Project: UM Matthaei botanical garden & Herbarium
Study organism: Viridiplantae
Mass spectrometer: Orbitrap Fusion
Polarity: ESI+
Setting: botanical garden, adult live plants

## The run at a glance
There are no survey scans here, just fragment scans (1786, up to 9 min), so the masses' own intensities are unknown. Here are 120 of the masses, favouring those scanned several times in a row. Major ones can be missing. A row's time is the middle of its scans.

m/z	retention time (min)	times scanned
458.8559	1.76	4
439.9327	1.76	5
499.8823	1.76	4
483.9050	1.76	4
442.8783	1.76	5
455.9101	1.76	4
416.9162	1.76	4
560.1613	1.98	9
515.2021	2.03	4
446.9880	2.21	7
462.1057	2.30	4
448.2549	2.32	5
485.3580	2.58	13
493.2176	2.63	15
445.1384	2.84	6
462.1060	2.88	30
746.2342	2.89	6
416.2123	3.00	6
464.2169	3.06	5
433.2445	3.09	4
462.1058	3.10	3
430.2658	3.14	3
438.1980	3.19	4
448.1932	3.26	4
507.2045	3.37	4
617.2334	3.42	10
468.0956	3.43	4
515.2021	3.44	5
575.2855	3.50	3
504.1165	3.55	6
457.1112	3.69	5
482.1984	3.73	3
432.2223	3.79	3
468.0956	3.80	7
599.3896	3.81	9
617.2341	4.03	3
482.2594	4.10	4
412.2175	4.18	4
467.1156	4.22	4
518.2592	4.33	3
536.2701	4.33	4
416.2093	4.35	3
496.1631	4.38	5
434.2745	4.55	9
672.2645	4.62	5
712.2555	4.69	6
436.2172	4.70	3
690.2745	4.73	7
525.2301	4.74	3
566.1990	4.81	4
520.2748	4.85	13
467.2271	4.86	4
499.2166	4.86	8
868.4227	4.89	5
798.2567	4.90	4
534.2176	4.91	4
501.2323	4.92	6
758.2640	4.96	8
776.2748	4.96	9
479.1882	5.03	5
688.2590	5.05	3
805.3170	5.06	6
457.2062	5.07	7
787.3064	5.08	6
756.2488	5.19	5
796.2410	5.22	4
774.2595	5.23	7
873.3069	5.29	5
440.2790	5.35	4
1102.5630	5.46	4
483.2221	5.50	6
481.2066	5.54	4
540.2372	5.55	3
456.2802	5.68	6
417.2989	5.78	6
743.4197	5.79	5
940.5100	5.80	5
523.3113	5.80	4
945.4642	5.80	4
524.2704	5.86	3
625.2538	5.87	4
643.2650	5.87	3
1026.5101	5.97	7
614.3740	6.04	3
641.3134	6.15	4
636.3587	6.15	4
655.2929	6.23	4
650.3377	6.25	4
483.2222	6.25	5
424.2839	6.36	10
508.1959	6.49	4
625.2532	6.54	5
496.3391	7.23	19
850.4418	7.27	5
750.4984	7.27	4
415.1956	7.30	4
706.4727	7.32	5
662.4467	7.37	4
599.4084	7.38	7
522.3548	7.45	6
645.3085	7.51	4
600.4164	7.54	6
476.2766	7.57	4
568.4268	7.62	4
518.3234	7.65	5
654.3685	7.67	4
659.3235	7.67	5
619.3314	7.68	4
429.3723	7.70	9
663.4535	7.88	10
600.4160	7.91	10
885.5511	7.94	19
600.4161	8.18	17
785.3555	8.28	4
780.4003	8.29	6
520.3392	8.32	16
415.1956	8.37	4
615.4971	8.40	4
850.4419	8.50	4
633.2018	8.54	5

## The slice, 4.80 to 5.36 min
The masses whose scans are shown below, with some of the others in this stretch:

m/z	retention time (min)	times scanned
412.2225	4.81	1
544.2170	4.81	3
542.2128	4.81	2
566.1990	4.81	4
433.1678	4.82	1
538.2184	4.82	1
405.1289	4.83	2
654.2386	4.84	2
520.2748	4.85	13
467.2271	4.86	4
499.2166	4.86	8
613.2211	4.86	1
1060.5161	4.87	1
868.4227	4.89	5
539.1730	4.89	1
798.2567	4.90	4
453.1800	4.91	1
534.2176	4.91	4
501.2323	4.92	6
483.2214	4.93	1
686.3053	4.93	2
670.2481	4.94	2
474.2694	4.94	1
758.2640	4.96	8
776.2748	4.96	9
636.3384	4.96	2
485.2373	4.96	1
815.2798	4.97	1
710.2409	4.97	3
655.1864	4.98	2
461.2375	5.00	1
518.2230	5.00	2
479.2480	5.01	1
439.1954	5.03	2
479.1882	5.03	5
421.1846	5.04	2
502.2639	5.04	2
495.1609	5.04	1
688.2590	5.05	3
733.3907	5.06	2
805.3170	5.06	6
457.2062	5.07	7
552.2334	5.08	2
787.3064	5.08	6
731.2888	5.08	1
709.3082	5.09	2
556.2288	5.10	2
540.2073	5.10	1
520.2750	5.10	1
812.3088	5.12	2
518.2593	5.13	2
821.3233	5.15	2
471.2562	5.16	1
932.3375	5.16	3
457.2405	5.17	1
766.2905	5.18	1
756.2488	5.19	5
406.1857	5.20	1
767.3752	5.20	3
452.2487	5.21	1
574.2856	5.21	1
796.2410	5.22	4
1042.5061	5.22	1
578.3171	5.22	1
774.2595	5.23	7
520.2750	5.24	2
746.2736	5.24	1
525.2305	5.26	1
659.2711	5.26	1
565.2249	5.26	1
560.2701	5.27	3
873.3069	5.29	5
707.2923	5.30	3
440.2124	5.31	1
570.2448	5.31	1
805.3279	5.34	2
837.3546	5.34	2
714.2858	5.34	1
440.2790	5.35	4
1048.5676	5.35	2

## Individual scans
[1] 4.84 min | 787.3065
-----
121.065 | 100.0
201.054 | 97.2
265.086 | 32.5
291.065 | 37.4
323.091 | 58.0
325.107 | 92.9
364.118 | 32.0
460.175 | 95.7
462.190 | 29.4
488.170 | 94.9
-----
Likely formula C42H46N2O13 ([M+H]+, ion C42H47N2O13+). Class: Lignan glycosides.
Peak assignments:
488.170: C28H26NO7+
462.190: C27H28NO6+
460.175: C27H26NO6+
364.118: C21H18NO5+
325.107: C19H17O5+
323.091: C19H15O5+
291.065: C18H11O4+
265.086: C17H13O3+
201.054: C12H9O3+
121.065: C8H9O+

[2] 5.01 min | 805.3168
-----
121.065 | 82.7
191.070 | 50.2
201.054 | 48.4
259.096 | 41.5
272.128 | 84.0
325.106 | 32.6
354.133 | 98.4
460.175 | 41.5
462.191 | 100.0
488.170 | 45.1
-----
Tentative composition C42H49N2O14+. Another ion of the same compound would help confirm this.
Peak assignments:
488.170: C28H26NO7+
462.191: C27H28NO6+
460.175: C27H26NO6+
354.133: C20H20NO5+
325.106: C19H17O5+
272.128: C16H18NO3+
259.096: C15H15O4+
201.054: C12H9O3+
191.070: C11H11O3+
121.065: C8H9O+

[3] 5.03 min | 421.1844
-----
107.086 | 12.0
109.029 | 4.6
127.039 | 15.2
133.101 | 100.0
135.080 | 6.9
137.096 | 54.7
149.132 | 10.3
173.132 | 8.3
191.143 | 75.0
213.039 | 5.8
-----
The ion is C22H29O8+.
Peak assignments:
213.039: C9H9O6+
191.143: C13H19O+
173.132: C13H17+
149.132: C11H17+
137.096: C9H13O+
135.080: C9H11O+
133.101: C10H13+
127.039: C6H7O3+
109.029: C6H5O2+
107.086: C8H11+

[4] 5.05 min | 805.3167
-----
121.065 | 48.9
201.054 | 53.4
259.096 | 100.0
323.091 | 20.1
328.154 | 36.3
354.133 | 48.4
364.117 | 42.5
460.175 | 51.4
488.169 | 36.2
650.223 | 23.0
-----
Likely formula C42H48N2O14 ([M+H]+, ion C42H49N2O14+). Class: Lignan glycosides.
Peak assignments:
650.223: C34H36NO12+ (loss of C8H13NO2)
488.169: C28H26NO7+
460.175: C27H26NO6+
364.117: C21H18NO5+
354.133: C20H20NO5+
328.154: C19H22NO4+
323.091: C19H15O5+
259.096: C15H15O4+
201.054: C12H9O3+
121.065: C8H9O+

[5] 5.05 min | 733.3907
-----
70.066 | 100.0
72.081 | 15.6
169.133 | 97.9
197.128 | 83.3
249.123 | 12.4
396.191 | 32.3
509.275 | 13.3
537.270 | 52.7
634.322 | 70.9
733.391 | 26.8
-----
Likely formula C39H52N6O8 ([M+H]+, ion C39H53N6O8+). Class: Peptidomimetics.
Peak assignments:
733.391: precursor
634.322: C34H44N5O7+ (loss of C5H9NO)
537.270: C29H37N4O6+ (loss of C10H16N2O2)
509.275: C28H37N4O5+
396.191: C22H26N3O4+
249.123: C13H17N2O3+
197.128: C10H17N2O2+
169.133: C9H17N2O+
72.081: C4H10N+
70.066: C4H8N+

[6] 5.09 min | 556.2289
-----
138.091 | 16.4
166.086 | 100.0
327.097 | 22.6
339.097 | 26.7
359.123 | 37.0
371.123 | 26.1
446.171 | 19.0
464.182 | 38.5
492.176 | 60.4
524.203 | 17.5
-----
Likely formula C28H33N3O9 ([M+H]+, ion C28H34N3O9+). Class: Tetrapyrroles and derivatives.
Peak assignments:
524.203: C27H30N3O8+ (loss of CH4O)
492.176: C26H26N3O7+
464.182: C25H26N3O6+ (loss of C3H8O3)
446.171: C25H24N3O5+
371.123: C19H19N2O6+ (loss of C9H15NO3)
359.123: C18H19N2O6+ (loss of C10H15NO3)
339.097: C18H15N2O5+
327.097: C17H15N2O5+
166.086: C9H12NO2+
138.091: C8H12NO+

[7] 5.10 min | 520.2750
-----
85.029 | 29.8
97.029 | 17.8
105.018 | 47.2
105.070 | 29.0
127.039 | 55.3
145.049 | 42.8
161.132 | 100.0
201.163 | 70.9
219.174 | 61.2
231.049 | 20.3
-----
Likely formula C24H38O11 ([M+NH4]+, ion C24H42NO11+).
Peak assignments:
219.174: C15H23O+
201.163: C15H21+
161.132: C12H17+
145.049: C6H9O4+
127.039: C6H7O3+
105.070: C8H9+
105.018: C3H5O4+
97.029: C5H5O2+
85.029: C4H5O2+

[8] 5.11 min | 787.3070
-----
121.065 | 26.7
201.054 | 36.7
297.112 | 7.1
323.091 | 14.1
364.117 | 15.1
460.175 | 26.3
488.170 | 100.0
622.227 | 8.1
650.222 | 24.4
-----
Comes out with scan 4, and the two masses fit one molecule, C42H48N2O14, as [M+H]+ there and [M+H-H2O]+ here. That would make the ion C42H47N2O13+.
Peak assignments:
650.222: C34H36NO12+ (loss of C8H11NO)
622.227: C33H36NO11+ (loss of C9H11NO2)
488.170: C28H26NO7+
460.175: C27H26NO6+
364.117: C21H18NO5+
323.091: C19H15O5+
297.112: C18H17O4+
201.054: C12H9O3+
121.065: C8H9O+

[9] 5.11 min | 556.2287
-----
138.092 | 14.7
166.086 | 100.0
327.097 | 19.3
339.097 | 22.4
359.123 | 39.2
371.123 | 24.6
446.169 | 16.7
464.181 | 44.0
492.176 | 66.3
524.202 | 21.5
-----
Likely formula C28H33N3O9 ([M+H]+, ion C28H34N3O9+). Class: Tetrapyrroles and derivatives.
Peak assignments:
524.202: C27H30N3O8+ (loss of CH4O)
492.176: C26H26N3O7+
464.181: C25H26N3O6+ (loss of C3H8O3)
446.169: C22H26N2O8+•
371.123: C19H19N2O6+ (loss of C9H15NO3)
359.123: C18H19N2O6+ (loss of C10H15NO3)
339.097: C18H15N2O5+
327.097: C17H15N2O5+
166.086: C9H12NO2+
138.092: C8H12NO+

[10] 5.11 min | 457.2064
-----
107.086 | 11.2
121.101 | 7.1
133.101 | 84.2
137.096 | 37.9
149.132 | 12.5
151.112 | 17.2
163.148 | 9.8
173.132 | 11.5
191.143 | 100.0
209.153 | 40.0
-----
The ion is C22H33O10+. Class: Fatty Acyls.
Peak assignments:
209.153: C13H21O2+
191.143: C13H19O+
173.132: C13H17+
163.148: C12H19+
151.112: C10H15O+
149.132: C11H17+
137.096: C9H13O+
133.101: C10H13+
121.101: C9H13+
107.086: C8H11+

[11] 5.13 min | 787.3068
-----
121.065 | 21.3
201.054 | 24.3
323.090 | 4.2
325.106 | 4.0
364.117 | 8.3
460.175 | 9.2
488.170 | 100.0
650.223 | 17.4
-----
Comes out with scan 4, and together they fit one molecule, C42H48N2O14, as [M+H]+ there and [M+H-H2O]+ here. That would make the ion C42H47N2O13+.
Peak assignments:
650.223: C34H36NO12+ (loss of C8H11NO)
488.170: C28H26NO7+
460.175: C27H26NO6+
325.106: C19H17O5+
323.090: C19H15O5+
201.054: C12H9O3+
121.065: C8H9O+

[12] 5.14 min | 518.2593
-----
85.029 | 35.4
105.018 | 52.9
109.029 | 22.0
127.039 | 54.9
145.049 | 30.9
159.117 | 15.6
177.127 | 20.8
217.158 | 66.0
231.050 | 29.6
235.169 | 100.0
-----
Likely formula C24H36O11 ([M+NH4]+, ion C24H40NO11+).
Peak assignments:
235.169: C15H23O2+
231.050: C9H11O7+
217.158: C15H21O+
177.127: C12H17O+
159.117: C12H15+
145.049: C6H9O4+
127.039: C6H7O3+
109.029: C6H5O2+
105.018: C3H5O4+
85.029: C4H5O2+

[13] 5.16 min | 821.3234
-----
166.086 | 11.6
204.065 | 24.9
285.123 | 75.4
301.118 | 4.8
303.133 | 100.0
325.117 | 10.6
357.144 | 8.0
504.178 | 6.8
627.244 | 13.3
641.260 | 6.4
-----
Likely formula C41H48N4O14 ([M+H]+, ion C41H49N4O14+). Class: Tetrapyrroles and derivatives.
Peak assignments:
357.144: C19H21N2O5+
325.117: C18H17N2O4+
303.133: C16H19N2O4+
301.118: C16H17N2O4+
285.123: C16H17N2O3+
204.065: C11H10NO3+
166.086: C9H12NO2+
Candidates, with the chance of each:
COC(=O)C1C(=O)c2c([nH]c(Cc3[nH]c(C=O)c(C)c3CCOC3OC(CO)C(O)C(O)C3O)c2C)C1c1[nH]c(C=C2NC(=O)C(C3CO3)=C2C)c(C)c1CCC(=O)O as [M+H]+ (in silico): 10%
Ep-PxB-2, COC(=O)C1C(=O)c2c([nH]c(Cc3[nH]c(C=O)c(C)c3CCOC3OC(CO)C(O)C(O)C3O)c2C)C1c1[nH]c(C=C2NC(=O)C(C(O)CO)=C2C)c(C)c1CCC(=O)O as [M+H-H2O]+: 4%
COC(=O)C1C(=O)c2c([nH]c(Cc3[nH]c(C=O)c(C)c3CCOC3OC(CO)C=C(O)C3O)c2C)C1c1[nH]c(C=C2NC(=O)C(C(O)CO)=C2C)c(C)c1CCC(=O)O as [M+H]+ (in silico): 3%
not listed: 83%

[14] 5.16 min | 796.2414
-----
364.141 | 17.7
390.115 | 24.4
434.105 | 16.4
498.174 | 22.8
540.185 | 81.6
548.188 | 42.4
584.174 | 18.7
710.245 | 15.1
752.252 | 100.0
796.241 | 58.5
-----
Tentative composition C37H43NNaO17+. Another ion of the same compound would help confirm this.
Peak assignments:
796.241: precursor
752.252: C36H43NNaO15+ (loss of CO2)
710.245: C36H40NO14+ (loss of CH3NaO3)
548.188: C28H31NNaO9+
434.105: C18H21NNaO10+
390.115: C17H21NNaO8+

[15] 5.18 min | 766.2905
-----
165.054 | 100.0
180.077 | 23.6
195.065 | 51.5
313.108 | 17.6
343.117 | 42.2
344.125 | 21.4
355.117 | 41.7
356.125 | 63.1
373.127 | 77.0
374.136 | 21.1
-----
Likely formula C36H44O17 ([M+NH4]+, ion C36H48NO17+).
Peak assignments:
374.136: C20H22O7+•
373.127: C20H21O7+
356.125: C20H20O6+•
355.117: C20H19O6+
344.125: C19H20O6+•
343.117: C19H19O6+
313.108: C18H17O5+
195.065: C10H11O4+
180.077: C10H12O3+•
165.054: C9H9O3+

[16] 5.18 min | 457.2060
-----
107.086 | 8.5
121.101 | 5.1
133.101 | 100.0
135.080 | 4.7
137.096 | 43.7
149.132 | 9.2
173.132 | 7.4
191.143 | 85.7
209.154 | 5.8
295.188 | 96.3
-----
Likely formula C22H32O10 ([M+H]+, ion C22H33O10+). Class: Fatty Acyls.
Peak assignments:
209.154: C13H21O2+
191.143: C13H19O+
173.132: C13H17+
149.132: C11H17+
137.096: C9H13O+
135.080: C9H11O+
133.101: C10H13+
121.101: C9H13+
107.086: C8H11+
Candidates for C22H32O10 [M+H]+, with the chance of each:
CC1=CC(=O)CC(C)(C)C1C=CC(C)OC1OC(COC(=O)CC(=O)O)C(O)C(O)C1O (in silico): 19%
not listed: 81%

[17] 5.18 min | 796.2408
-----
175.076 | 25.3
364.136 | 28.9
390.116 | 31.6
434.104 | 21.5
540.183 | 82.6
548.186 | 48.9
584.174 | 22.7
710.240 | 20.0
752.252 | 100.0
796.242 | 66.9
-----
Tentative composition C37H43NNaO17+. Another ion of the same compound would help confirm this.
Peak assignments:
796.242: precursor
752.252: C36H43NNaO15+ (loss of CO2)
548.186: C25H33NaO12+•
540.183: C26H31NNaO10+
434.104: C18H21NNaO10+
390.116: C17H21NNaO8+
364.136: C16H23NNaO7+
175.076: C11H11O2+

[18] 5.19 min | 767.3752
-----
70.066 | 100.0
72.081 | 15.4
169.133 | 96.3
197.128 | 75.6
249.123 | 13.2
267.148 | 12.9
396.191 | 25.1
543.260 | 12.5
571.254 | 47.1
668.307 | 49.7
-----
Likely formula C42H50N6O8 ([M+H]+, ion C42H51N6O8+).
Peak assignments:
668.307: C37H42N5O7+ (loss of C5H9NO)
571.254: C32H35N4O6+ (loss of C10H16N2O2)
543.260: C31H35N4O5+
396.191: C22H26N3O4+
249.123: C13H17N2O3+
197.128: C10H17N2O2+
169.133: C9H17N2O+
72.081: C4H10N+
70.066: C4H8N+

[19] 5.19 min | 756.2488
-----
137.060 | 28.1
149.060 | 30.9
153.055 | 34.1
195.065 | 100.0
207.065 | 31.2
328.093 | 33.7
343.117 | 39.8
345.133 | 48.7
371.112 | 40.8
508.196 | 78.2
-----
Likely formula C37H41NO16 ([M+H]+, ion C37H42NO16+).
Peak assignments:
508.196: C28H30NO8+
371.112: C20H19O7+
345.133: C19H21O6+
343.117: C19H19O6+
328.093: C18H16O6+•
207.065: C11H11O4+
195.065: C10H11O4+
153.055: C8H9O3+
149.060: C9H9O2+
137.060: C8H9O2+

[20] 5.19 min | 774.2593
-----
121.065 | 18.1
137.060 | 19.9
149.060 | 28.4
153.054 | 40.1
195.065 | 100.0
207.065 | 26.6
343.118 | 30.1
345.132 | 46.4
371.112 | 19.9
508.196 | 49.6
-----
Tentative composition C37H44NO17+. A better scan would help confirm this.
Peak assignments:
508.196: C28H30NO8+
371.112: C20H19O7+
345.132: C19H21O6+
343.118: C19H19O6+
207.065: C11H11O4+
195.065: C10H11O4+
153.054: C8H9O3+
149.060: C9H9O2+
137.060: C8H9O2+
121.065: C8H9O+

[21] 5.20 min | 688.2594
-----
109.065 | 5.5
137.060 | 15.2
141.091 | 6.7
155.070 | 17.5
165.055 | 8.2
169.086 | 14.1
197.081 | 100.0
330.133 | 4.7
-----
Tentative composition C34H42NO14+. A better scan would help confirm this.
Peak assignments:
330.133: C18H20NO5+
197.081: C10H13O4+
169.086: C9H13O3+
165.055: C9H9O3+
155.070: C8H11O3+
141.091: C8H13O2+
137.060: C8H9O2+
109.065: C7H9O+

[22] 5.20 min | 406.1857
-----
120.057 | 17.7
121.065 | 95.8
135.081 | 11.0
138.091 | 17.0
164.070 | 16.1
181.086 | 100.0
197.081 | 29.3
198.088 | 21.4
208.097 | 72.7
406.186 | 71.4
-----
Likely formula C21H27NO7 ([M+H]+, ion C21H28NO7+).
Peak assignments:
406.186: precursor
208.097: C11H14NO3+ (loss of C10H14O4)
198.088: C10H14O4+•
197.081: C10H13O4+
181.086: C10H13O3+
164.070: C9H10NO2+
138.091: C8H12NO+
135.081: C9H11O+
121.065: C8H9O+
120.057: C8H8O+•

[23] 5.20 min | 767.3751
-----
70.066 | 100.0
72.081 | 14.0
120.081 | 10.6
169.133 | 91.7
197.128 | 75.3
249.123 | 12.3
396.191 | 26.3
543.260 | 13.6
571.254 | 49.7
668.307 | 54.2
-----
Likely formula C42H50N6O8 ([M+H]+, ion C42H51N6O8+).
Peak assignments:
668.307: C37H42N5O7+ (loss of C5H9NO)
571.254: C32H35N4O6+ (loss of C10H16N2O2)
543.260: C31H35N4O5+
396.191: C22H26N3O4+
249.123: C13H17N2O3+
197.128: C10H17N2O2+
169.133: C9H17N2O+
120.081: C8H10N+
72.081: C4H10N+
70.066: C4H8N+

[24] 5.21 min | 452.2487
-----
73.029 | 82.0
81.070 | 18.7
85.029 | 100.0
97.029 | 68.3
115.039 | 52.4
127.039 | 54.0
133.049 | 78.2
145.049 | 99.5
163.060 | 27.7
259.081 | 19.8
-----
Likely formula C20H34O10 ([M+NH4]+, ion C20H38NO10+).
Peak assignments:
163.060: C6H11O5+
145.049: C6H9O4+
133.049: C5H9O4+
127.039: C6H7O3+
115.039: C5H7O3+
97.029: C5H5O2+
85.029: C4H5O2+
81.070: C6H9+
73.029: C3H5O2+

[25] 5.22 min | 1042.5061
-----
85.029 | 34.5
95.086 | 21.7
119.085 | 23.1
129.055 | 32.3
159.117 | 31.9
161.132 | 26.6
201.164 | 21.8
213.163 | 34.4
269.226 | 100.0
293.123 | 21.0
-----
Likely formula C47H76O24 ([M+NH4]+, ion C47H80NO24+). Class: Prenol lipids.
Peak assignments:
293.123: C12H21O8+
269.226: C20H29+
213.163: C16H21+
201.164: C15H21+
161.132: C12H17+
159.117: C12H15+
129.055: C6H9O3+
119.085: C9H11+
95.086: C7H11+
85.029: C4H5O2+

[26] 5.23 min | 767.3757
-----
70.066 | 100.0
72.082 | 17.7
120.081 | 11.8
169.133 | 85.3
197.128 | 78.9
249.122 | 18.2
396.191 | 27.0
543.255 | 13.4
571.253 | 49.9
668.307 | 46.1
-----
Likely formula C42H50N6O8 ([M+H]+, ion C42H51N6O8+).
Peak assignments:
668.307: C37H42N5O7+ (loss of C5H9NO)
571.253: C32H35N4O6+ (loss of C10H16N2O2)
396.191: C22H26N3O4+
249.122: C13H17N2O3+
197.128: C10H17N2O2+
169.133: C9H17N2O+
120.081: C8H10N+
72.082: C4H10N+
70.066: C4H8N+

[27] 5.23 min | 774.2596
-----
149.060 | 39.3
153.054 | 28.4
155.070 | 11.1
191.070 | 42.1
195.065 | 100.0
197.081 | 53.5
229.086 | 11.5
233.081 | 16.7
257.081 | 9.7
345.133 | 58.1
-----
Tentative composition C37H44NO17+.
Peak assignments:
345.133: C19H21O6+
257.081: C15H13O4+
233.081: C13H13O4+
229.086: C14H13O3+
197.081: C10H13O4+
195.065: C10H11O4+
191.070: C11H11O3+
155.070: C8H11O3+
153.054: C8H9O3+
149.060: C9H9O2+

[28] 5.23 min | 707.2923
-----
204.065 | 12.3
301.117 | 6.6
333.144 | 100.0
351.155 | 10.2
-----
Tentative composition C36H43N4O11+. A better scan would help confirm this.
Peak assignments:
351.155: C17H23N2O6+
333.144: C17H21N2O5+
301.117: C16H17N2O4+
204.065: C11H10NO3+

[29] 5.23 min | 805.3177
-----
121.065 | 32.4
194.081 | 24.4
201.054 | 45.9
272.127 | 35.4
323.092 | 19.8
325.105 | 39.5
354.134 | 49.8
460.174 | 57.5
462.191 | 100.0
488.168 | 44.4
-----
Small ions: 121.065 C8H9O+.

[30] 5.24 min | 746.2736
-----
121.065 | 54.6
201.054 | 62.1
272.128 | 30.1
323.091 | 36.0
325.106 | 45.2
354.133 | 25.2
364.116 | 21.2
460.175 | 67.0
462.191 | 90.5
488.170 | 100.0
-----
Likely formula C39H43N3O10S ([M+H]+, ion C39H44N3O10S+).
Peak assignments:
121.065: C8H9O+
Candidates for C39H43N3O10S [M+H]+, with the chance of each:
COc1cc(C(SCC(N)C(=O)O)C2C(=O)N(CCc3ccc(O)cc3)C(c3ccc(O)c(OC)c3)C2C(=O)NCCc2ccc(O)cc2)ccc1O (in silico): 7%
COc1cc(C=C(C(=O)NCCc2ccc(O)cc2)C(C(=O)NCCc2ccc(O)cc2)C(SCC(N)C(=O)O)c2ccc(O)c(OC)c2)ccc1O (in silico): 5%
not listed: 88%

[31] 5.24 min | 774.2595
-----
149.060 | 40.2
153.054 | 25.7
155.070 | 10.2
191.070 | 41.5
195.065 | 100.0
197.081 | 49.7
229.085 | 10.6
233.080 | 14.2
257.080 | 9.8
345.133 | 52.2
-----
Tentative composition C37H44NO17+.
Peak assignments:
345.133: C19H21O6+
257.080: C15H13O4+
233.080: C13H13O4+
229.085: C14H13O3+
197.081: C10H13O4+
195.065: C10H11O4+
191.070: C11H11O3+
155.070: C8H11O3+
153.054: C8H9O3+
149.060: C9H9O2+

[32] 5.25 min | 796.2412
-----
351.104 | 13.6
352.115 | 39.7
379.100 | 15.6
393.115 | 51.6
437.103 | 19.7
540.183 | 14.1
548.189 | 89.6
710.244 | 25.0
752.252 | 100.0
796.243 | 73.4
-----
Tentative composition C37H43NNaO17+. Another ion of the same compound would help confirm this.
Peak assignments:
796.243: precursor
752.252: C36H43NNaO15+ (loss of CO2)
548.189: C28H31NNaO9+
540.183: C26H31NNaO10+
437.103: C27H17O6+
393.115: C17H22NaO9+
379.100: C16H20NaO9+
352.115: C18H19NNaO5+
351.104: C15H20NaO8+

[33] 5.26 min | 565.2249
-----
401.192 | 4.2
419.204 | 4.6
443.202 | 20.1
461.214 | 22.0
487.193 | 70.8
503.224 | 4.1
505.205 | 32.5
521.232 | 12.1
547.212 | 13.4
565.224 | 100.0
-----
Likely formula C26H38O12 ([M+Na]+, ion C26H38NaO12+).
Peak assignments:
565.224: precursor
505.205: C24H34NaO10+ (loss of C2H4O2)
503.224: C25H36NaO9+ (loss of CH2O3)
487.193: C24H32NaO9+ (loss of C2H6O3)
461.214: C23H34NaO8+ (loss of C3H4O4)
419.204: C21H32NaO7+ (loss of C5H6O5)
Candidates for C26H38O12 [M+Na]+, with the chance of each:
CC(=O)OC1C2C(CC(=O)C3(O)C(O)C(O)OC23C)C2(C)C(OC(C)=O)CCC(C)(C)C2(O)C1OC(C)=O: 40%
not listed: 60%

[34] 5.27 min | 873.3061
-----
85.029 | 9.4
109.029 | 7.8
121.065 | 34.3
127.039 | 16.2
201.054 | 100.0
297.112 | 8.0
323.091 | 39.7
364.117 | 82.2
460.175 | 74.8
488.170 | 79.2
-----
Small ions: 127.039 C6H7O3+, 121.065 C8H9O+, 109.029 C6H5O2+, 85.029 C4H5O2+.

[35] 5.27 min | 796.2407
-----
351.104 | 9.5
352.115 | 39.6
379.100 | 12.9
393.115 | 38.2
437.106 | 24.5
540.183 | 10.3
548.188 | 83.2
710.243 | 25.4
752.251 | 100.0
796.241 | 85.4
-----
Tentative composition C37H43NNaO17+. Another ion of the same compound would help confirm this.
Peak assignments:
796.241: precursor
752.251: C36H43NNaO15+ (loss of CO2)
710.243: C34H41NNaO14+ (loss of C3H2O3)
548.188: C28H31NNaO9+
540.183: C26H31NNaO10+
393.115: C17H22NaO9+
379.100: C16H20NaO9+
352.115: C18H19NNaO5+
351.104: C15H20NaO8+

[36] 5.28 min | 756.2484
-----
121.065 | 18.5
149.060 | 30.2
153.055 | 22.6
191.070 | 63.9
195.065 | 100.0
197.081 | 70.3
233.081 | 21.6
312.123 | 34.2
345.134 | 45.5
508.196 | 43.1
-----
Tentative composition C37H42NO16+. Another ion of the same compound would help confirm this.
Peak assignments:
508.196: C28H30NO8+
345.134: C19H21O6+
312.123: C18H18NO4+
233.081: C13H13O4+
197.081: C10H13O4+
195.065: C10H11O4+
191.070: C11H11O3+
153.055: C8H9O3+
149.060: C9H9O2+
121.065: C8H9O+

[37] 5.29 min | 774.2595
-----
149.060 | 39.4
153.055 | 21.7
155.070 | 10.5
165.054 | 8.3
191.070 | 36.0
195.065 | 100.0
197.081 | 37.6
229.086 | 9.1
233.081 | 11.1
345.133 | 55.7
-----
Tentative composition C37H44NO17+.
Peak assignments:
345.133: C19H21O6+
233.081: C13H13O4+
229.086: C14H13O3+
197.081: C10H13O4+
195.065: C10H11O4+
191.070: C11H11O3+
165.054: C9H9O3+
155.070: C8H11O3+
153.055: C8H9O3+
149.060: C9H9O2+

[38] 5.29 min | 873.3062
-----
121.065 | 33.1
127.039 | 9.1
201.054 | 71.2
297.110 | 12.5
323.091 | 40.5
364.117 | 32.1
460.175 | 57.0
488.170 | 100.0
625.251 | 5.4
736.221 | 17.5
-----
Small ions: 127.039 C6H7O3+, 121.065 C8H9O+.

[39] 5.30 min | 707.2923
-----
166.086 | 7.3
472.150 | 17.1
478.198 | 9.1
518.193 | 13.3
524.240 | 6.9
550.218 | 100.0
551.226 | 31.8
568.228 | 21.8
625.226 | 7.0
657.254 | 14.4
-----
Likely formula C36H42N4O11 ([M+H]+, ion C36H43N4O11+).
Peak assignments:
657.254: C35H37N4O9+
568.228: C29H34N3O9+ (loss of C7H9NO2)
550.218: C29H32N3O8+ (loss of C7H11NO3)
524.240: C28H34N3O7+ (loss of C8H9NO4)
518.193: C28H28N3O7+ (loss of C8H15NO4)
478.198: C26H28N3O6+
472.150: C26H22N3O6+
166.086: C9H12NO2+

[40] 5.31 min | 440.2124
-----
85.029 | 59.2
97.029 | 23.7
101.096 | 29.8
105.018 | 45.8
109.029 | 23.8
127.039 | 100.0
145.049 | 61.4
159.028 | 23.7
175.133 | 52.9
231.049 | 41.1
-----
Likely formula C18H30O11 ([M+NH4]+, ion C18H34NO11+).
Peak assignments:
231.049: C9H11O7+
175.133: C9H19O3+
159.028: C6H7O5+
145.049: C6H9O4+
127.039: C6H7O3+
109.029: C6H5O2+
105.018: C3H5O4+
101.096: C6H13O+
97.029: C5H5O2+
85.029: C4H5O2+

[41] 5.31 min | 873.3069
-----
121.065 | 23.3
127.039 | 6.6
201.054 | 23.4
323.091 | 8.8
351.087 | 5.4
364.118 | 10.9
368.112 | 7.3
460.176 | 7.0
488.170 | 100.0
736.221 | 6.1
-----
Small ions: 127.039 C6H7O3+, 121.065 C8H9O+.

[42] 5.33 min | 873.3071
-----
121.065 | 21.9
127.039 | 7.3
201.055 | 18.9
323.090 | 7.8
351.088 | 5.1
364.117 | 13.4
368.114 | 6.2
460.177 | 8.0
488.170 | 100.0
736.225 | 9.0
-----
Small ions: 127.039 C6H7O3+, 121.065 C8H9O+.

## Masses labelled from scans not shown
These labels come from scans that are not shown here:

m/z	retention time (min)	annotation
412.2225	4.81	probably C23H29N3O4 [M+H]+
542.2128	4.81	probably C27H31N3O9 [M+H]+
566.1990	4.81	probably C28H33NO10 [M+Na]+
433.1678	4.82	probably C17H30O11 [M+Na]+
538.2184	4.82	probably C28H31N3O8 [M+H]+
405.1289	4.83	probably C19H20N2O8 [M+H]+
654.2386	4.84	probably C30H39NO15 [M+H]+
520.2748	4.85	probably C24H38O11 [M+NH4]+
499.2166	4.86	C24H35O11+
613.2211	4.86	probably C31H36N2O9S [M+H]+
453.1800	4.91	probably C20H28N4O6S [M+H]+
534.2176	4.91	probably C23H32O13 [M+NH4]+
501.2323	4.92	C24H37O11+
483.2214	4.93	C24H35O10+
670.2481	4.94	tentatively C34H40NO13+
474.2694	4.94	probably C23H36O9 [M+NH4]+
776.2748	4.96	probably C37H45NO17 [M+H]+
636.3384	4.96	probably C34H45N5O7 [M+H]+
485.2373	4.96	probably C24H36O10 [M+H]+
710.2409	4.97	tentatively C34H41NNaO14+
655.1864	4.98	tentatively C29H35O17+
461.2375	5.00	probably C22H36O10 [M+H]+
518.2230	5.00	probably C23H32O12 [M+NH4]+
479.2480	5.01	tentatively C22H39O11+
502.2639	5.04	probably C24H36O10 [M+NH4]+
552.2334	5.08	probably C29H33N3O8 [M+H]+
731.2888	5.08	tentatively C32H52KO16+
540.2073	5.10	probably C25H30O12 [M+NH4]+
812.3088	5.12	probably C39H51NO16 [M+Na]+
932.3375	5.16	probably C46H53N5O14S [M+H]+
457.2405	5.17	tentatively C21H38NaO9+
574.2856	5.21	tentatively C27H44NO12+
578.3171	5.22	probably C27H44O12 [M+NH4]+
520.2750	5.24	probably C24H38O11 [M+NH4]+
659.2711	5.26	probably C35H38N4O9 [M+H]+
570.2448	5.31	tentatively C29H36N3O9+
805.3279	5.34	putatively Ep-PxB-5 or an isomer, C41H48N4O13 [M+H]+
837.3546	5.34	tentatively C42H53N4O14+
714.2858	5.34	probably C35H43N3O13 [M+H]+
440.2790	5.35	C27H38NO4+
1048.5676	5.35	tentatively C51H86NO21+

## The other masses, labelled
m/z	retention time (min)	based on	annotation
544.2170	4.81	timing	probably [M+H]+ of the molecule that gives 566.1990 (C28H33NO10)
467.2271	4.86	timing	probably [M+H-2H2O]+ of the molecule that gives 520.2748 (C24H38O11)
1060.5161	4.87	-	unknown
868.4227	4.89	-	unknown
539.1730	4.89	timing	probably [M+Na]+ of the molecule that gives 534.2176 (C23H32O13)
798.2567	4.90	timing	probably [M+Na]+ of the molecule that gives 776.2748 (C37H45NO17)
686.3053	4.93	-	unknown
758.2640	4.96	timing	probably [M+H-H2O]+ of the molecule that gives 776.2748 (C37H45NO17)
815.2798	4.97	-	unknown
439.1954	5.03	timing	probably [M+H-H2O]+ of the molecule that gives 457.2062 (C22H32O10)
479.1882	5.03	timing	probably [M+Na]+ of the molecule that gives 457.2062 (C22H32O10)
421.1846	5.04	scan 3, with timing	probably [M+H-2H2O]+ of the molecule that gives 457.2062 (C22H32O10)
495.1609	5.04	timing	probably [M+K]+ of the molecule that gives 457.2062 (C22H32O10)
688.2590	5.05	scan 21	tentatively C34H42NO14+
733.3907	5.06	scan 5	probably C39H52N6O8 [M+H]+
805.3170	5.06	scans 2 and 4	probably C42H48N2O14 [M+H]+
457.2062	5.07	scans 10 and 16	probably C22H32O10 [M+H]+
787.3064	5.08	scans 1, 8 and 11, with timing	probably [M+H-H2O]+ of the molecule that gives 805.3170 (C42H48N2O14)
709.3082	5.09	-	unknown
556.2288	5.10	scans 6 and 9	probably C28H33N3O9 [M+H]+
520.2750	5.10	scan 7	probably C24H38O11 [M+NH4]+
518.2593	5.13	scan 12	probably C24H36O11 [M+NH4]+
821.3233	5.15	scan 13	probably C41H48N4O14 [M+H]+
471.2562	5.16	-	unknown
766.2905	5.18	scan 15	probably C36H44O17 [M+NH4]+
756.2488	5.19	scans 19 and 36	probably C37H41NO16 [M+H]+
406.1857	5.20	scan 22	probably C21H27NO7 [M+H]+
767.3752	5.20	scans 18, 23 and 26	probably C42H50N6O8 [M+H]+
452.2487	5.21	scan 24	probably C20H34O10 [M+NH4]+
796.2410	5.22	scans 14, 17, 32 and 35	tentatively C37H43NNaO17+
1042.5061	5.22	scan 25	probably C47H76O24 [M+NH4]+
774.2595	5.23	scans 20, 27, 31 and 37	tentatively C37H44NO17+
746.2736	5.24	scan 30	probably C39H43N3O10S [M+H]+
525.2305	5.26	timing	probably [M+Na]+ of the molecule that gives 520.2750 (C24H38O11)
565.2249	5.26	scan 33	probably C26H38O12 [M+Na]+
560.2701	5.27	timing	probably [M+NH4]+ of the molecule that gives 565.2249 (C26H38O12)
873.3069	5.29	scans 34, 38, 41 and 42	unknown
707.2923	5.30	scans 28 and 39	probably C36H42N4O11 [M+H]+
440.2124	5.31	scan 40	probably C18H30O11 [M+NH4]+

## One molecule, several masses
- At 4.81 min, 2 masses probably come from one molecule, C28H33NO10: 566.1990 [M+Na]+ and 544.2170 [M+H]+.
- At 4.85 min, 2 masses probably come from one molecule, C24H38O11: 520.2748 [M+NH4]+ and 467.2271 [M+H-2H2O]+.
- At 4.91 min, 2 masses probably come from one molecule, C23H32O13: 534.2176 [M+NH4]+ and 539.1730 [M+Na]+.
- At 4.96 min, 3 masses probably come from one molecule, C37H45NO17: 776.2748 [M+H]+, 798.2567 [M+Na]+ and 758.2640 [M+H-H2O]+.
- At 5.06 min, 2 masses probably come from one molecule, C42H48N2O14: 805.3170 [M+H]+ and 787.3064 [M+H-H2O]+.
- At 5.07 min, 5 masses probably come from one molecule, C22H32O10: 457.2062 [M+H]+, 479.1882 [M+Na]+, 495.1609 [M+K]+, 439.1954 [M+H-H2O]+ and 421.1846 [M+H-2H2O]+.
- At 5.24 min, 2 masses probably come from one molecule, C24H38O11: 520.2750 [M+NH4]+ and 525.2305 [M+Na]+.
- At 5.26 min, 2 masses probably come from one molecule, C26H38O12: 565.2249 [M+Na]+ and 560.2701 [M+NH4]+.